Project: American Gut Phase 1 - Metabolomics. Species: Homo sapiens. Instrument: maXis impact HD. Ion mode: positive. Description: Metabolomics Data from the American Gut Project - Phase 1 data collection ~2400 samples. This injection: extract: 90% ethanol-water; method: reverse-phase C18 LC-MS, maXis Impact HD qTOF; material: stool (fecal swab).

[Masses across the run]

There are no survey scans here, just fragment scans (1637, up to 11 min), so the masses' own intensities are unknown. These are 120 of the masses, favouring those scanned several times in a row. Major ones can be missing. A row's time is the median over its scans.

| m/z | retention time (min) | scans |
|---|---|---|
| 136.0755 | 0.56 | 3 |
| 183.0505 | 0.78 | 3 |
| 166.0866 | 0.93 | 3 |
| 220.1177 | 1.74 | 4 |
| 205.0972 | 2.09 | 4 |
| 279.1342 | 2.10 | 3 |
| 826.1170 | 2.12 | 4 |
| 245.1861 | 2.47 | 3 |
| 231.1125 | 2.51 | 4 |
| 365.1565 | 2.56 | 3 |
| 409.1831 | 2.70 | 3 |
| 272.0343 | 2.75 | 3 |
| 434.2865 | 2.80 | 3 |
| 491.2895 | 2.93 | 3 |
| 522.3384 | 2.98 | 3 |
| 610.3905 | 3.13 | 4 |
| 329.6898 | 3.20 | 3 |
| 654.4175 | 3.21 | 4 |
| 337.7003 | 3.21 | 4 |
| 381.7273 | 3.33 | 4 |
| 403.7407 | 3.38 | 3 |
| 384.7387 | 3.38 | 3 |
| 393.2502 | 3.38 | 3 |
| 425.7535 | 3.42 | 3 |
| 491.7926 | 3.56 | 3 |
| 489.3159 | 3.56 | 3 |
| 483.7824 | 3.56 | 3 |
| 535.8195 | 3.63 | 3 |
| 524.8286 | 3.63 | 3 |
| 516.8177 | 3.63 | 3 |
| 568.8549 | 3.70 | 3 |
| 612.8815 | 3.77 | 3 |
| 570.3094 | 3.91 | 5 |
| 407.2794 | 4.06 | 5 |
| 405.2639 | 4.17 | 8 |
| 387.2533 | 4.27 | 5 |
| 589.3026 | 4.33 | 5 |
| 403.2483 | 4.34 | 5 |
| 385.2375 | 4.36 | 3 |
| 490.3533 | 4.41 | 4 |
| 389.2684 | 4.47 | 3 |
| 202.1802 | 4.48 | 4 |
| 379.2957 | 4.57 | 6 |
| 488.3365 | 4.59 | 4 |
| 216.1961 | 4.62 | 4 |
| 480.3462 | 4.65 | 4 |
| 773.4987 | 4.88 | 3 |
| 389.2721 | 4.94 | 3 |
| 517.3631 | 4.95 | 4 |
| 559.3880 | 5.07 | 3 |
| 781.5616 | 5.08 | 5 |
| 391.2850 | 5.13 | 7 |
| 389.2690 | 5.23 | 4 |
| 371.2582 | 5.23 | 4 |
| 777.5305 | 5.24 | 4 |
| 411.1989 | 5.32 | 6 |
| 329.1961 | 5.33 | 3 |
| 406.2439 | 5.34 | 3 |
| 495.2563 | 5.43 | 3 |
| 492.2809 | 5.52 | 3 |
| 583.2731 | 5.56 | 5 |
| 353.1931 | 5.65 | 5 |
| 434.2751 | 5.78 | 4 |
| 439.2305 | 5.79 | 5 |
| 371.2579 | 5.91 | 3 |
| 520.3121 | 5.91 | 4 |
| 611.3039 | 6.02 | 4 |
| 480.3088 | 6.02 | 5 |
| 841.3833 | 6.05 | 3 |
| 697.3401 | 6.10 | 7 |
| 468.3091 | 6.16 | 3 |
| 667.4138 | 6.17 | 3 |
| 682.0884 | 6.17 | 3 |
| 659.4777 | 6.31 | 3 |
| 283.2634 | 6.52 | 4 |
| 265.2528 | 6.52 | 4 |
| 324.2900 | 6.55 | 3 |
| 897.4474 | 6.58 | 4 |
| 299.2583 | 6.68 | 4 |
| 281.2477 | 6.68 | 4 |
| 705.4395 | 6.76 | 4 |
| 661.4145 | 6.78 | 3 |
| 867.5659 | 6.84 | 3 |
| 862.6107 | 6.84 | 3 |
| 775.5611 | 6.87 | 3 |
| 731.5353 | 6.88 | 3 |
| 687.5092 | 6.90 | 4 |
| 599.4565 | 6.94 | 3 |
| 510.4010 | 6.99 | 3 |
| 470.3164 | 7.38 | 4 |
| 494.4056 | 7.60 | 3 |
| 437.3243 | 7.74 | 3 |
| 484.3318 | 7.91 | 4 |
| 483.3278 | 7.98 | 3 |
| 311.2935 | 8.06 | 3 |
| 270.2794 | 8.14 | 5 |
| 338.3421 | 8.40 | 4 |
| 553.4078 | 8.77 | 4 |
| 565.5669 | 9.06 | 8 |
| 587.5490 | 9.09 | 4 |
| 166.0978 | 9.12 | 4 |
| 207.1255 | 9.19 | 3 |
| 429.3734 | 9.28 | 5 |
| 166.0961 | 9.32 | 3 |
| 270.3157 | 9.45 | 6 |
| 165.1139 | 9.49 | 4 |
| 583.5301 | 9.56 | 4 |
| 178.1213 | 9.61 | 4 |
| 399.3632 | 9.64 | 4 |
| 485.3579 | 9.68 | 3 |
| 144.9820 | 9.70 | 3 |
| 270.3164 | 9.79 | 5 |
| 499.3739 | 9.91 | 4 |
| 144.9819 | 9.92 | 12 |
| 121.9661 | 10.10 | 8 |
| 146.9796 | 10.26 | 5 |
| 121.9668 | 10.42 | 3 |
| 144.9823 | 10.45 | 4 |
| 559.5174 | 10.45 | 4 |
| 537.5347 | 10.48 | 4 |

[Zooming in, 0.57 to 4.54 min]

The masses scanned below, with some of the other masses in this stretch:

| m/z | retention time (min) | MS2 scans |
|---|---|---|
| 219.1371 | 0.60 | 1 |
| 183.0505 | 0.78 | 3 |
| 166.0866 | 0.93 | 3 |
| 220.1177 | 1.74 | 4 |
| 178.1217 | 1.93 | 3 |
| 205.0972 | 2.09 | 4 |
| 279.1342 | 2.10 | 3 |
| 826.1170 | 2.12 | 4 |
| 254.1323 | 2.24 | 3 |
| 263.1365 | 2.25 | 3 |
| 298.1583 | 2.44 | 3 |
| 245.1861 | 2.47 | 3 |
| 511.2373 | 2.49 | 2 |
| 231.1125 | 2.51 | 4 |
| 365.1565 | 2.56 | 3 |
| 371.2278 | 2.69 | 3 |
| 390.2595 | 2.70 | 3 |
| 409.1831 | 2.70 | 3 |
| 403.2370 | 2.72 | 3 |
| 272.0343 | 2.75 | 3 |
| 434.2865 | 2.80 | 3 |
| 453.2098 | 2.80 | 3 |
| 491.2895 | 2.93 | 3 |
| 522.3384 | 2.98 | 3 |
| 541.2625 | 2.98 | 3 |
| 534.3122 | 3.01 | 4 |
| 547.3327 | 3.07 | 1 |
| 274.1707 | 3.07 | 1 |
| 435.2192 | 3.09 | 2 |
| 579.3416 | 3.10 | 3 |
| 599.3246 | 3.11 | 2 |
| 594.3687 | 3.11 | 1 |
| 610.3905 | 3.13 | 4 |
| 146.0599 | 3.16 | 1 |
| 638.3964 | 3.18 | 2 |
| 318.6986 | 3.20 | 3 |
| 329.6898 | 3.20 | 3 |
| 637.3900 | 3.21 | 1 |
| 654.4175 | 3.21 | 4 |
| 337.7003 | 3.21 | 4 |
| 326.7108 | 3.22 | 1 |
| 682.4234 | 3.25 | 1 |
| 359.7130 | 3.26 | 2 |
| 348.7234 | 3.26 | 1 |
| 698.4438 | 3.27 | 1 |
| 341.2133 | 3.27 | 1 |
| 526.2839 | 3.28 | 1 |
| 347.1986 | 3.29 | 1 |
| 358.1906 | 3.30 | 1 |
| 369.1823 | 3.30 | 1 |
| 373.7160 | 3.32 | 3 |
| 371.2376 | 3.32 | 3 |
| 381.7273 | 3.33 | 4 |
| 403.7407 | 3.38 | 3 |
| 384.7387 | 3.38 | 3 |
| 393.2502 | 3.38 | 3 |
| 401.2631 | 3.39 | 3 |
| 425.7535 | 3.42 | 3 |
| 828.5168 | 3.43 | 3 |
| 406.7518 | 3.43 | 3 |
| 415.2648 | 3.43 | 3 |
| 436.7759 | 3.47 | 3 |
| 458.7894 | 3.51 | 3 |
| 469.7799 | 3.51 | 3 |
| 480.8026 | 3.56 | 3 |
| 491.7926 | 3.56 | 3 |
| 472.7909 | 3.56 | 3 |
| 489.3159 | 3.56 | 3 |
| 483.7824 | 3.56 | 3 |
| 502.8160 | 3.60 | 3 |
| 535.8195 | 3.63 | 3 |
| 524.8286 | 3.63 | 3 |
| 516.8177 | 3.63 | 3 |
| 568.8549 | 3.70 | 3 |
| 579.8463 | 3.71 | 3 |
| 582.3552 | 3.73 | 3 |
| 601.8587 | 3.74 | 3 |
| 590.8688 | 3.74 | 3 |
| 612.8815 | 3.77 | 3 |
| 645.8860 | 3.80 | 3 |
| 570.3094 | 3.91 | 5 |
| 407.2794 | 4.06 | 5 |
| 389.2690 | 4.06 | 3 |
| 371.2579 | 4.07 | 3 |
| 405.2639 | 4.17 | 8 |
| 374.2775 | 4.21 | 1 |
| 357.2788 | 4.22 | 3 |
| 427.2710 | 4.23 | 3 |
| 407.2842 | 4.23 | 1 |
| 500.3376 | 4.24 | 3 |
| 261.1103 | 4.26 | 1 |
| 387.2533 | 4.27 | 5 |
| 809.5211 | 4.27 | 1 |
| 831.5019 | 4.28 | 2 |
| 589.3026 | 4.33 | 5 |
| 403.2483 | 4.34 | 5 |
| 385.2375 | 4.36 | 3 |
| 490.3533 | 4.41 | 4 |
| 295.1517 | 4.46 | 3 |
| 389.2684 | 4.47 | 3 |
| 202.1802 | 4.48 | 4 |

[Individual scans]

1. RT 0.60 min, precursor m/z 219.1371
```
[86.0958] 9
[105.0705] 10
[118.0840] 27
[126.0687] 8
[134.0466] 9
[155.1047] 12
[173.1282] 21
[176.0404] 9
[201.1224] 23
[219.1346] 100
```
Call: Fragments with one fitting formula: 86.0958 C5H12N+.

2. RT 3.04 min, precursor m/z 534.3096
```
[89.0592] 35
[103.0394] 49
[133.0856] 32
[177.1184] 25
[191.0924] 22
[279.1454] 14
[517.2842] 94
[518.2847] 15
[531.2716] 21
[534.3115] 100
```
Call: Fragments with one fitting formula: 133.0856 C6H13O3+, 89.0592 C4H9O2+.

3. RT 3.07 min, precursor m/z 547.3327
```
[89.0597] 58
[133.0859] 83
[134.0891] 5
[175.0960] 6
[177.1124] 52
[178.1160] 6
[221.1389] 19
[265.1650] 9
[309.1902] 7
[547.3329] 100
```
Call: Likely dodecaethylene glycol, OCCOCCOCCOCCOCCOCCOCCOCCOCCOCCOCCOCCO (C24H50O13, [M+H]+). Class: Organooxygen compounds.
Annotated peaks: m/z 89.0597 C4H9O2+ (*CCOCCO) | m/z 133.0859 C6H13O3+ (*CCOCCOCCO) | m/z 175.0960 C8H15O4+ | m/z 177.1124 C8H17O4+ (*CCOCCOCCOCCO) | m/z 221.1389 C10H21O5+ (*CCOCCOCCOCCOCCO) | m/z 265.1650 C12H25O6+ (*CCOCCOCCOCCOCCOCCO) | m/z 309.1902 C14H29O7+ (*CCOCCOCCOCCOCCOCCOCCO) | m/z 547.3329 C24H51O13+ (precursor)
Ranked candidates for C24H50O13 [M+H]+: 71% dodecaethylene glycol, OCCOCCOCCOCCOCCOCCOCCOCCOCCOCCOCCOCCO | 29% not listed

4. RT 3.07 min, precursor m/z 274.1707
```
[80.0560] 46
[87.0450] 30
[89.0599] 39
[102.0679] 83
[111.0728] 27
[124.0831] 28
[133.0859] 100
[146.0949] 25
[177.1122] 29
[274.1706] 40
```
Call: No confident match or formula.

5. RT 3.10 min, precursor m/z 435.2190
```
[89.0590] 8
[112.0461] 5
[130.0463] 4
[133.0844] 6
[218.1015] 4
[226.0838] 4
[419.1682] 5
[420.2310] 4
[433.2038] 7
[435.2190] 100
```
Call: Tentative composition C18H36NaO10+. This ion alone may not settle the call.

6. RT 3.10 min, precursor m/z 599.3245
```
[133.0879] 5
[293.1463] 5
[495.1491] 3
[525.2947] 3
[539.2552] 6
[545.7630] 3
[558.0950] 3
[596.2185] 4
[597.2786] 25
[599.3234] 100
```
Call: Tentative composition C25H52NaO14+. This ion alone may not settle the call.

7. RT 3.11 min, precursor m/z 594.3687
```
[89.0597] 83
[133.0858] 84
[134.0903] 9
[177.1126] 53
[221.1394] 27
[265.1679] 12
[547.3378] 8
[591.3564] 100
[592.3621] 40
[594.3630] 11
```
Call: Likely formula C25H52O14 ([M+NH4]+, ion C25H56NO14+).
Annotated peaks: m/z 89.0597 C4H9O2+ | m/z 133.0858 C6H13O3+ | m/z 177.1126 C8H17O4+ | m/z 594.3630 C25H56NO14+ (precursor)
Ranked candidates for C25H52O14 [M+NH4]+: 8% OCCOCCOCCOCCOCCOCCOCCOCCOCCOCCOCCOCCOCO (in silico) | 5% OCCOCCOCCOCCOCCOCCOCCOCCOCCOCCOCCOCC(O)CO (in silico) | 87% not listed

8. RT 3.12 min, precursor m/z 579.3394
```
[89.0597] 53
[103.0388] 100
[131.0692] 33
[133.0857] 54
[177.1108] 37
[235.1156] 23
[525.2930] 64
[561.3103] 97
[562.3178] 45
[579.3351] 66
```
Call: Fragments with one fitting formula: 133.0857 C6H13O3+, 103.0388 C4H7O3+, 89.0597 C4H9O2+.

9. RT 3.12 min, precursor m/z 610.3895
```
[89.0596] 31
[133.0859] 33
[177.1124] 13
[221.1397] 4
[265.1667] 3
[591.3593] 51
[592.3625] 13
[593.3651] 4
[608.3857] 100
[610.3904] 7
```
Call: Fragments with one fitting formula: 133.0859 C6H13O3+, 89.0596 C4H9O2+.

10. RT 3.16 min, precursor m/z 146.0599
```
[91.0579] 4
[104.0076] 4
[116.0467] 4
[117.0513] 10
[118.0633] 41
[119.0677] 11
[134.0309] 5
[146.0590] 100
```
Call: Ion formula C9H8NO+; adduct and structure open. This scan alone may not settle the call.

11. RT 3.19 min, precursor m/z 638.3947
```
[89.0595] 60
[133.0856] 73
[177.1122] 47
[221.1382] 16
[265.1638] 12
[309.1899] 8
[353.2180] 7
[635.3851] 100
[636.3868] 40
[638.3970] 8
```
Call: Likely formula C27H56O15 ([M+NH4]+, ion C27H60NO15+).
Annotated peaks: m/z 89.0595 C4H9O2+ | m/z 133.0856 C6H13O3+ | m/z 177.1122 C8H17O4+ | m/z 221.1382 C10H21O5+ | m/z 265.1638 C12H25O6+ | m/z 309.1899 C14H29O7+ | m/z 638.3970 C27H60NO15+ (precursor)
Ranked candidates for C27H56O15 [M+NH4]+: 6% OCCOCCOCCOCCOCCOCCOCCOCCOCCOCCOCCOCCOCCOCO (in silico) | 5% OCCOCCOCCOCCOCCOCCOCCOCCOCCOCCOCCOCCOCC(O)CO (in silico) | 89% not listed

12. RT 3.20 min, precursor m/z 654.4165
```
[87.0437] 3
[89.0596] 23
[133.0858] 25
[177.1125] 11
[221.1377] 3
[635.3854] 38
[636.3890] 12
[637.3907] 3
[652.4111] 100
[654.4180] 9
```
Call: [M+NH4]+ of C28H58O15; best candidate, uncertain: HO-PEG14-OH, OCCOCCOCCOCCOCCOCCOCCOCCOCCOCCOCCOCCOCCOCCO. The selected precursor is its M+2 isotope peak.

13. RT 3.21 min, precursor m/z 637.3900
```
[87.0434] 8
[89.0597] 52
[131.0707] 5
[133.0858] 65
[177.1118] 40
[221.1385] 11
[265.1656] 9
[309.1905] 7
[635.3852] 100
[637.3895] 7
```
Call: Fragments with one fitting formula: 133.0858 C6H13O3+, 89.0597 C4H9O2+, 87.0434 C4H7O2+.

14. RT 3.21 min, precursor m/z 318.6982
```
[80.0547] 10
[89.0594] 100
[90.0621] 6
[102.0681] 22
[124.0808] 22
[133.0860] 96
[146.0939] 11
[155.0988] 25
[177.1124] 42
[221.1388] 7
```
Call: Fragments with one fitting formula: 89.0594 C4H9O2+.

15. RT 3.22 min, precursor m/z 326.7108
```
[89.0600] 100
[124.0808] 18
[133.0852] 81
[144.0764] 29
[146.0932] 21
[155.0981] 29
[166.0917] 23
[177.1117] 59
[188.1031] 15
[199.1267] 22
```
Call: Unknown.

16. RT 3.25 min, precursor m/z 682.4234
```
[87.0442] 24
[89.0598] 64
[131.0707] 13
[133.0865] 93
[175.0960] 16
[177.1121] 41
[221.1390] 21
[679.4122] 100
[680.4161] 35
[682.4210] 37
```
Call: Likely formula C29H60O16 ([M+NH4]+, ion C29H64NO16+).
Annotated peaks: m/z 87.0442 C4H7O2+ | m/z 89.0598 C4H9O2+ | m/z 131.0707 C6H11O3+ | m/z 133.0865 C6H13O3+ | m/z 175.0960 C8H15O4+ | m/z 177.1121 C8H17O4+

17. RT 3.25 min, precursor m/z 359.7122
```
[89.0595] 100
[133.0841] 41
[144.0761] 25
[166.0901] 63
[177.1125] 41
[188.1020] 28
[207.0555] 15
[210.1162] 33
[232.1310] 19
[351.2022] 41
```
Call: Fragments with one fitting formula: 144.0761 C5H10N3O2+, 89.0595 C4H9O2+.

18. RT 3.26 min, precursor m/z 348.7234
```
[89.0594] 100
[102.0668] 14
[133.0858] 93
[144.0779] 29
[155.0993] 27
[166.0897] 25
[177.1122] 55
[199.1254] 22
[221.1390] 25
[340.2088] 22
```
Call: Fragments with one fitting formula: 133.0858 C6H13O3+, 89.0594 C4H9O2+.

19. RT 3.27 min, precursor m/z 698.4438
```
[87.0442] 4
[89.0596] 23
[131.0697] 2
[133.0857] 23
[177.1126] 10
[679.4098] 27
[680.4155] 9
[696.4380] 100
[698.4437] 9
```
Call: Fragments with one fitting formula: 133.0857 C6H13O3+, 89.0596 C4H9O2+.

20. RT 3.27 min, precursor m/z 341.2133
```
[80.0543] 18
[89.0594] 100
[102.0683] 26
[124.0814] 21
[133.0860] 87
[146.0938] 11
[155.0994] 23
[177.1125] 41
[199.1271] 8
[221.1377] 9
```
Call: Fragments with one fitting formula: 133.0860 C6H13O3+, 89.0594 C4H9O2+.

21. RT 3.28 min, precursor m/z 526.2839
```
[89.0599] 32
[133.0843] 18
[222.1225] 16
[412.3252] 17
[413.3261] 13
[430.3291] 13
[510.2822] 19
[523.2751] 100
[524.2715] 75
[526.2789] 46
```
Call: Tentative composition C21H45NNaO12+. This ion alone may not settle the call.

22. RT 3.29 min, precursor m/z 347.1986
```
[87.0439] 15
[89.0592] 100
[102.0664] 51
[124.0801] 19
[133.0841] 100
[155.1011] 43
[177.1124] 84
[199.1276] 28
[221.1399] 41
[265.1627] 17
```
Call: Probably not a sample metabolite as such: magnesium adduct ion, MgC18H31N2OS+.

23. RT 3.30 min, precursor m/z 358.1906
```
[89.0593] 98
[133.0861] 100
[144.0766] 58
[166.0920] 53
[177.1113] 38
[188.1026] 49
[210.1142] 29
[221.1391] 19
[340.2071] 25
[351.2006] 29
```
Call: Fragments with one fitting formula: 144.0766 C5H10N3O2+, 133.0861 C6H13O3+, 89.0593 C4H9O2+.

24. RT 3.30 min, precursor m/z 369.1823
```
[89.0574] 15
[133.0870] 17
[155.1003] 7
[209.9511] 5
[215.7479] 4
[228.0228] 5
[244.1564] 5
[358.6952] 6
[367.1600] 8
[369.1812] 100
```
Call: Tentative composition C21H25N2O4+. This scan alone may not settle the call.

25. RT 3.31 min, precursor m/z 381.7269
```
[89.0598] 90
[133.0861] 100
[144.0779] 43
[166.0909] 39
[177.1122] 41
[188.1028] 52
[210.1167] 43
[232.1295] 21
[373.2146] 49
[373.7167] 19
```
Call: Fragments with one fitting formula: 133.0861 C6H13O3+, 89.0598 C4H9O2+.

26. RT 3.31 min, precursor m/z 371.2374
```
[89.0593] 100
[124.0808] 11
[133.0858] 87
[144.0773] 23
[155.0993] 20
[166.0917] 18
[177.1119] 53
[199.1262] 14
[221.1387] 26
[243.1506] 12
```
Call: Fragments with one fitting formula: 133.0858 C6H13O3+, 89.0593 C4H9O2+.

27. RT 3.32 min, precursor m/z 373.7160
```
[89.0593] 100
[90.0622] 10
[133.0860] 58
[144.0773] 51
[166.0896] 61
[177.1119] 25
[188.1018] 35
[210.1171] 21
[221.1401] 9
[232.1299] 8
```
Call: Fragments with one fitting formula: 133.0860 C6H13O3+, 89.0593 C4H9O2+.

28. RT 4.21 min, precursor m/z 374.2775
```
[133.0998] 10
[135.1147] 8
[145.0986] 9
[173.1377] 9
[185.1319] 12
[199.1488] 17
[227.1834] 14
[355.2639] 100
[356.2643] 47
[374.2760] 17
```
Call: No annotation.

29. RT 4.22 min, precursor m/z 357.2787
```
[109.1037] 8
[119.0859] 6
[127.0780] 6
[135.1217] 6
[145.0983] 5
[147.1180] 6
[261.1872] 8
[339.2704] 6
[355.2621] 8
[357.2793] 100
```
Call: Ion formula C24H37O2+; adduct and structure open.

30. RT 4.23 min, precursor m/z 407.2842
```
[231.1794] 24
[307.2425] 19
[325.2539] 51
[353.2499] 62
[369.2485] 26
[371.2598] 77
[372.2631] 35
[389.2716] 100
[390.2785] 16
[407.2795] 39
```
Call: No confident match or formula.

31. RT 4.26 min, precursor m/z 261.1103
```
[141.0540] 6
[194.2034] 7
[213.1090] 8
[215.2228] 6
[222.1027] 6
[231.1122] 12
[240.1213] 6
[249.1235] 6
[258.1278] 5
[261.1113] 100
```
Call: Fragments with one fitting formula: 141.0540 C7H9O3+.

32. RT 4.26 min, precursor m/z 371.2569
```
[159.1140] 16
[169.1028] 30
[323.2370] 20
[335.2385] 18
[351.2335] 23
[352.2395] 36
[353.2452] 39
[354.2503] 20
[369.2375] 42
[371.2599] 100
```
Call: Precursor loses H2O to 353.2452.

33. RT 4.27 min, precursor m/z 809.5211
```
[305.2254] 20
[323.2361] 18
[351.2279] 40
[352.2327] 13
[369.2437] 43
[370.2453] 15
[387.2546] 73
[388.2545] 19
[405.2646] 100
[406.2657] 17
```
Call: Ion formula C48H73O10+; adduct and structure open. This scan alone may not settle the call.

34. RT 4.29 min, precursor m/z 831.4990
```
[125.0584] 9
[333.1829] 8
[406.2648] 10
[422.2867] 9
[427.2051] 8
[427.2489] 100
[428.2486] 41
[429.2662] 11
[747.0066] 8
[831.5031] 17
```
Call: Tentative composition C48H72NaO10+. This scan alone may not settle the call.

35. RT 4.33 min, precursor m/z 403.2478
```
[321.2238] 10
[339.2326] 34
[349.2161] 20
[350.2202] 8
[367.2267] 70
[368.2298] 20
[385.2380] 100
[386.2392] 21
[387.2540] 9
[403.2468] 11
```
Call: Ion formula C24H35O5+; adduct and structure open.

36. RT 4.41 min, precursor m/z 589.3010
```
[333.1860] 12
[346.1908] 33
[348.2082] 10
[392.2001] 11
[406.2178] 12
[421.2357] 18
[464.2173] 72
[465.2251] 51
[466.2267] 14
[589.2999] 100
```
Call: Tentative composition C33H41N4O6+.
Annotated peaks: m/z 346.1908 C22H24N3O+ | m/z 348.2082 C24H28O2+• | m/z 392.2001 C28H26NO+ | m/z 421.2357 C27H33O4+ | m/z 464.2173 C26H30N3O5+ | m/z 589.2999 C33H41N4O6+ (precursor)
Ranked candidates for C33H40N4O6 [M+H]+: 10% CC=C1C(=CC2=NC(=Cc3[nH]c(CC4NC(=O)C(CC)=C4C)c(C)c3CCC(=O)O)C(CCC(=O)O)=C2C)NC(=O)C1C (in silico) | 90% not listed

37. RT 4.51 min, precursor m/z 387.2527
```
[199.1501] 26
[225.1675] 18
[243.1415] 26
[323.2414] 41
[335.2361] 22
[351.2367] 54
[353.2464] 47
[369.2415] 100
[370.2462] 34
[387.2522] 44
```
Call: Likely formula C24H34O4 ([M+H]+, ion C24H35O4+).

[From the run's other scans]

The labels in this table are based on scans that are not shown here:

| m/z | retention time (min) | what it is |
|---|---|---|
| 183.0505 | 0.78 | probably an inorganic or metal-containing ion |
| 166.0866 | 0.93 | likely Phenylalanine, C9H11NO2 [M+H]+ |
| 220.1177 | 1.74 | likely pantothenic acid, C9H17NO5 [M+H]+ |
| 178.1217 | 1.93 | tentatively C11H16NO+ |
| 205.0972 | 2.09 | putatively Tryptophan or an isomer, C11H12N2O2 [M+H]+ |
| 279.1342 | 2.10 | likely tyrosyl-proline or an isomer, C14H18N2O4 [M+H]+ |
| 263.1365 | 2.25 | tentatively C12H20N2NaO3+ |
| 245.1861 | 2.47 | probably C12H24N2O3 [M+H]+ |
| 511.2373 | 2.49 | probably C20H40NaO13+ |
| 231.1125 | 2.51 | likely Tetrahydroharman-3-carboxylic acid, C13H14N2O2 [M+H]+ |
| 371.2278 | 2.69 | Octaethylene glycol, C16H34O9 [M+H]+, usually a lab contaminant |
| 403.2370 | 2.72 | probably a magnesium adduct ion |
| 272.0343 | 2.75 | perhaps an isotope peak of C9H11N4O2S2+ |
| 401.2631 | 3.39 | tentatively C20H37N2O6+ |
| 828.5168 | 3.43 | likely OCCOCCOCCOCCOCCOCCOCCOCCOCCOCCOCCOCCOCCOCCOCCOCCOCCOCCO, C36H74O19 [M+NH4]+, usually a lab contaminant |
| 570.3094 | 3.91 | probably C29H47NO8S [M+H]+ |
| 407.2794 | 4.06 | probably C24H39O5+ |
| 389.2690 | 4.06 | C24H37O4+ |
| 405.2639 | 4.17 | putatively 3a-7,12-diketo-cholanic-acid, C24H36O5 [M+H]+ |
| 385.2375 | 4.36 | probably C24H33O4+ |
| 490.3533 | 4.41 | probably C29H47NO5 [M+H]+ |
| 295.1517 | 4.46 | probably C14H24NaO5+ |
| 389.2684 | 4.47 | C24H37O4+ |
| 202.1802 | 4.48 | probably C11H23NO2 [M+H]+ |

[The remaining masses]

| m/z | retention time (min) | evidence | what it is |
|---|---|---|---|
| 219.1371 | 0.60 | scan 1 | no label |
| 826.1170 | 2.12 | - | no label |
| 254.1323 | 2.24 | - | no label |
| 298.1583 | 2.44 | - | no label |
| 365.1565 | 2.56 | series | probably an ethoxylated polymer, one of a series with steps of C2H4O |
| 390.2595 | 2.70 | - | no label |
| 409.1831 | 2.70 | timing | probably [M+K]+ of the molecule that gives 371.2278 (Octaethylene glycol), usually a lab contaminant |
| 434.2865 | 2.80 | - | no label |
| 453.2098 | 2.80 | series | probably an ethoxylated polymer, one of a series with steps of C2H4O |
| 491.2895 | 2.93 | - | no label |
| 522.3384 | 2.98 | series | probably an ethoxylated polymer, one of a series with steps of C2H4O |
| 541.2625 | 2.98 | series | probably an ethoxylated polymer, one of a series with steps of C2H4O |
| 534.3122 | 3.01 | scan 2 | no label |
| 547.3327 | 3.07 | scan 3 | likely dodecaethylene glycol, C24H50O13 [M+H]+, usually a lab contaminant |
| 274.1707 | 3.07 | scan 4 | no label |
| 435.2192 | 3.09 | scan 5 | tentatively C18H36NaO10+ |
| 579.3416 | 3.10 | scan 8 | no label |
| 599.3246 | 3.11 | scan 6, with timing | probably [M+Na]+ of the molecule that gives 594.3687 (C25H52O14), in a PEG-type series, so probably a contaminant |
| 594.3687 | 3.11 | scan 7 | probably C25H52O14 [M+NH4]+, in a PEG-type series, so probably a contaminant |
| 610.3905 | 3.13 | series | probably an ethoxylated polymer, one of a series with steps of C2H4O |
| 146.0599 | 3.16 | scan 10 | probably C9H8NO+ |
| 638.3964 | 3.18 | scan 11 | probably C27H56O15 [M+NH4]+, in a PEG-type series, so probably a contaminant |
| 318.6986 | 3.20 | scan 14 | no label |
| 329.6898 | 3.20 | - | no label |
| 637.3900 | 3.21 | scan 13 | no label |
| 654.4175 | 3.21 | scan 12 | perhaps an isotope peak of C28H62NO15+, in a PEG-type series, so probably a contaminant |
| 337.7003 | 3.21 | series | probably an ethoxylated polymer, one of a series with steps of C2H4O |
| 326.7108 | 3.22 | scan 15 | no label |
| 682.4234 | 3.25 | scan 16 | probably C29H60O16 [M+NH4]+, in a PEG-type series, so probably a contaminant |
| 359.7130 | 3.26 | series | probably an ethoxylated polymer, one of a series with steps of C2H4O |
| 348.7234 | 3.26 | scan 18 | no label |
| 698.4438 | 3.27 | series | probably an ethoxylated polymer, one of a series with steps of C2H4O |
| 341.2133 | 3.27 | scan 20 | no label |
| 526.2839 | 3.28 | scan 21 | tentatively C21H45NNaO12+ |
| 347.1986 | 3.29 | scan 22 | probably a magnesium adduct ion |
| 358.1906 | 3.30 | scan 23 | no label |
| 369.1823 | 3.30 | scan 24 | tentatively C21H25N2O4+ |
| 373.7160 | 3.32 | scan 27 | no label |
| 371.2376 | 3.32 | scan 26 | no label |
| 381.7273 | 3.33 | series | probably an ethoxylated polymer, one of a series with steps of C2H4O |
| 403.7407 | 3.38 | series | probably an ethoxylated polymer, one of a series with steps of C2H4O |
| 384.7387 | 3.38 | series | probably an ethoxylated polymer, one of a series with steps of C2H4O |
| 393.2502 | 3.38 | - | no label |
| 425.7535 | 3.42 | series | probably an ethoxylated polymer, one of a series with steps of C2H4O |
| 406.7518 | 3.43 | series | probably an ethoxylated polymer, one of a series with steps of C2H4O |
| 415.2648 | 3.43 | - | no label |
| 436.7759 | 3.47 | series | probably an ethoxylated polymer, one of a series with steps of C2H4O |
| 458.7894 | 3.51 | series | probably an ethoxylated polymer, one of a series with steps of C2H4O |
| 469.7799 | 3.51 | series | probably an ethoxylated polymer, one of a series with steps of C2H4O |
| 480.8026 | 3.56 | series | probably an ethoxylated polymer, one of a series with steps of C2H4O |
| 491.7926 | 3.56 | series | probably an ethoxylated polymer, one of a series with steps of C2H4O |
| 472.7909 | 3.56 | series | probably an ethoxylated polymer, one of a series with steps of C2H4O |
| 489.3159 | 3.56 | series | probably an ethoxylated polymer, one of a series with steps of C2H4O |
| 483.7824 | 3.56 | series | probably an ethoxylated polymer, one of a series with steps of C2H4O |
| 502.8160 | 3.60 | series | probably an ethoxylated polymer, one of a series with steps of C2H4O |
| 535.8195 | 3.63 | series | probably an ethoxylated polymer, one of a series with steps of C2H4O |
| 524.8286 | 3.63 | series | probably an ethoxylated polymer, one of a series with steps of C2H4O |
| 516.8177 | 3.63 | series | probably an ethoxylated polymer, one of a series with steps of C2H4O |
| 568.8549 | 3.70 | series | probably an ethoxylated polymer, one of a series with steps of C2H4O |
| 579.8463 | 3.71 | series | probably an ethoxylated polymer, one of a series with steps of C2H4O |
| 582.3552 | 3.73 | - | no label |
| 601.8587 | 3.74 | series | probably an ethoxylated polymer, one of a series with steps of C2H4O |
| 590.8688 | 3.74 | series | probably an ethoxylated polymer, one of a series with steps of C2H4O |
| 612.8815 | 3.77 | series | probably an ethoxylated polymer, one of a series with steps of C2H4O |
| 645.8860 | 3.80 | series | probably an ethoxylated polymer, one of a series with steps of C2H4O |
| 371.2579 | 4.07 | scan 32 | no label |
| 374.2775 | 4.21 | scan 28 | no label |
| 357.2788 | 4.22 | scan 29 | probably C24H37O2+ |
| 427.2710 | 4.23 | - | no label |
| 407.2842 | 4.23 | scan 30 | no label |
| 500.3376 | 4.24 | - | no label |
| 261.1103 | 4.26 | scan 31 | no label |
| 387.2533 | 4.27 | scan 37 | probably C24H34O4 [M+H]+ |
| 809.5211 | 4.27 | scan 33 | probably C48H73O10+ |
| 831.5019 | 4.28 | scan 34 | tentatively C48H72NaO10+ |
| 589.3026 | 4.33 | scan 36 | tentatively C33H41N4O6+ |
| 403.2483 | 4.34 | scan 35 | probably C24H35O5+ |

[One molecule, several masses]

- At 2.69 min, 2 masses probably come from one molecule, Octaethylene glycol (C16H34O9), usually a lab contaminant: 371.2278 [M+H]+ and 409.1831 [M+K]+.
- At 3.11 min, 2 masses probably come from one molecule, C25H52O14, in a PEG-type series, so probably a contaminant: 594.3687 [M+NH4]+ and 599.3246 [M+Na]+.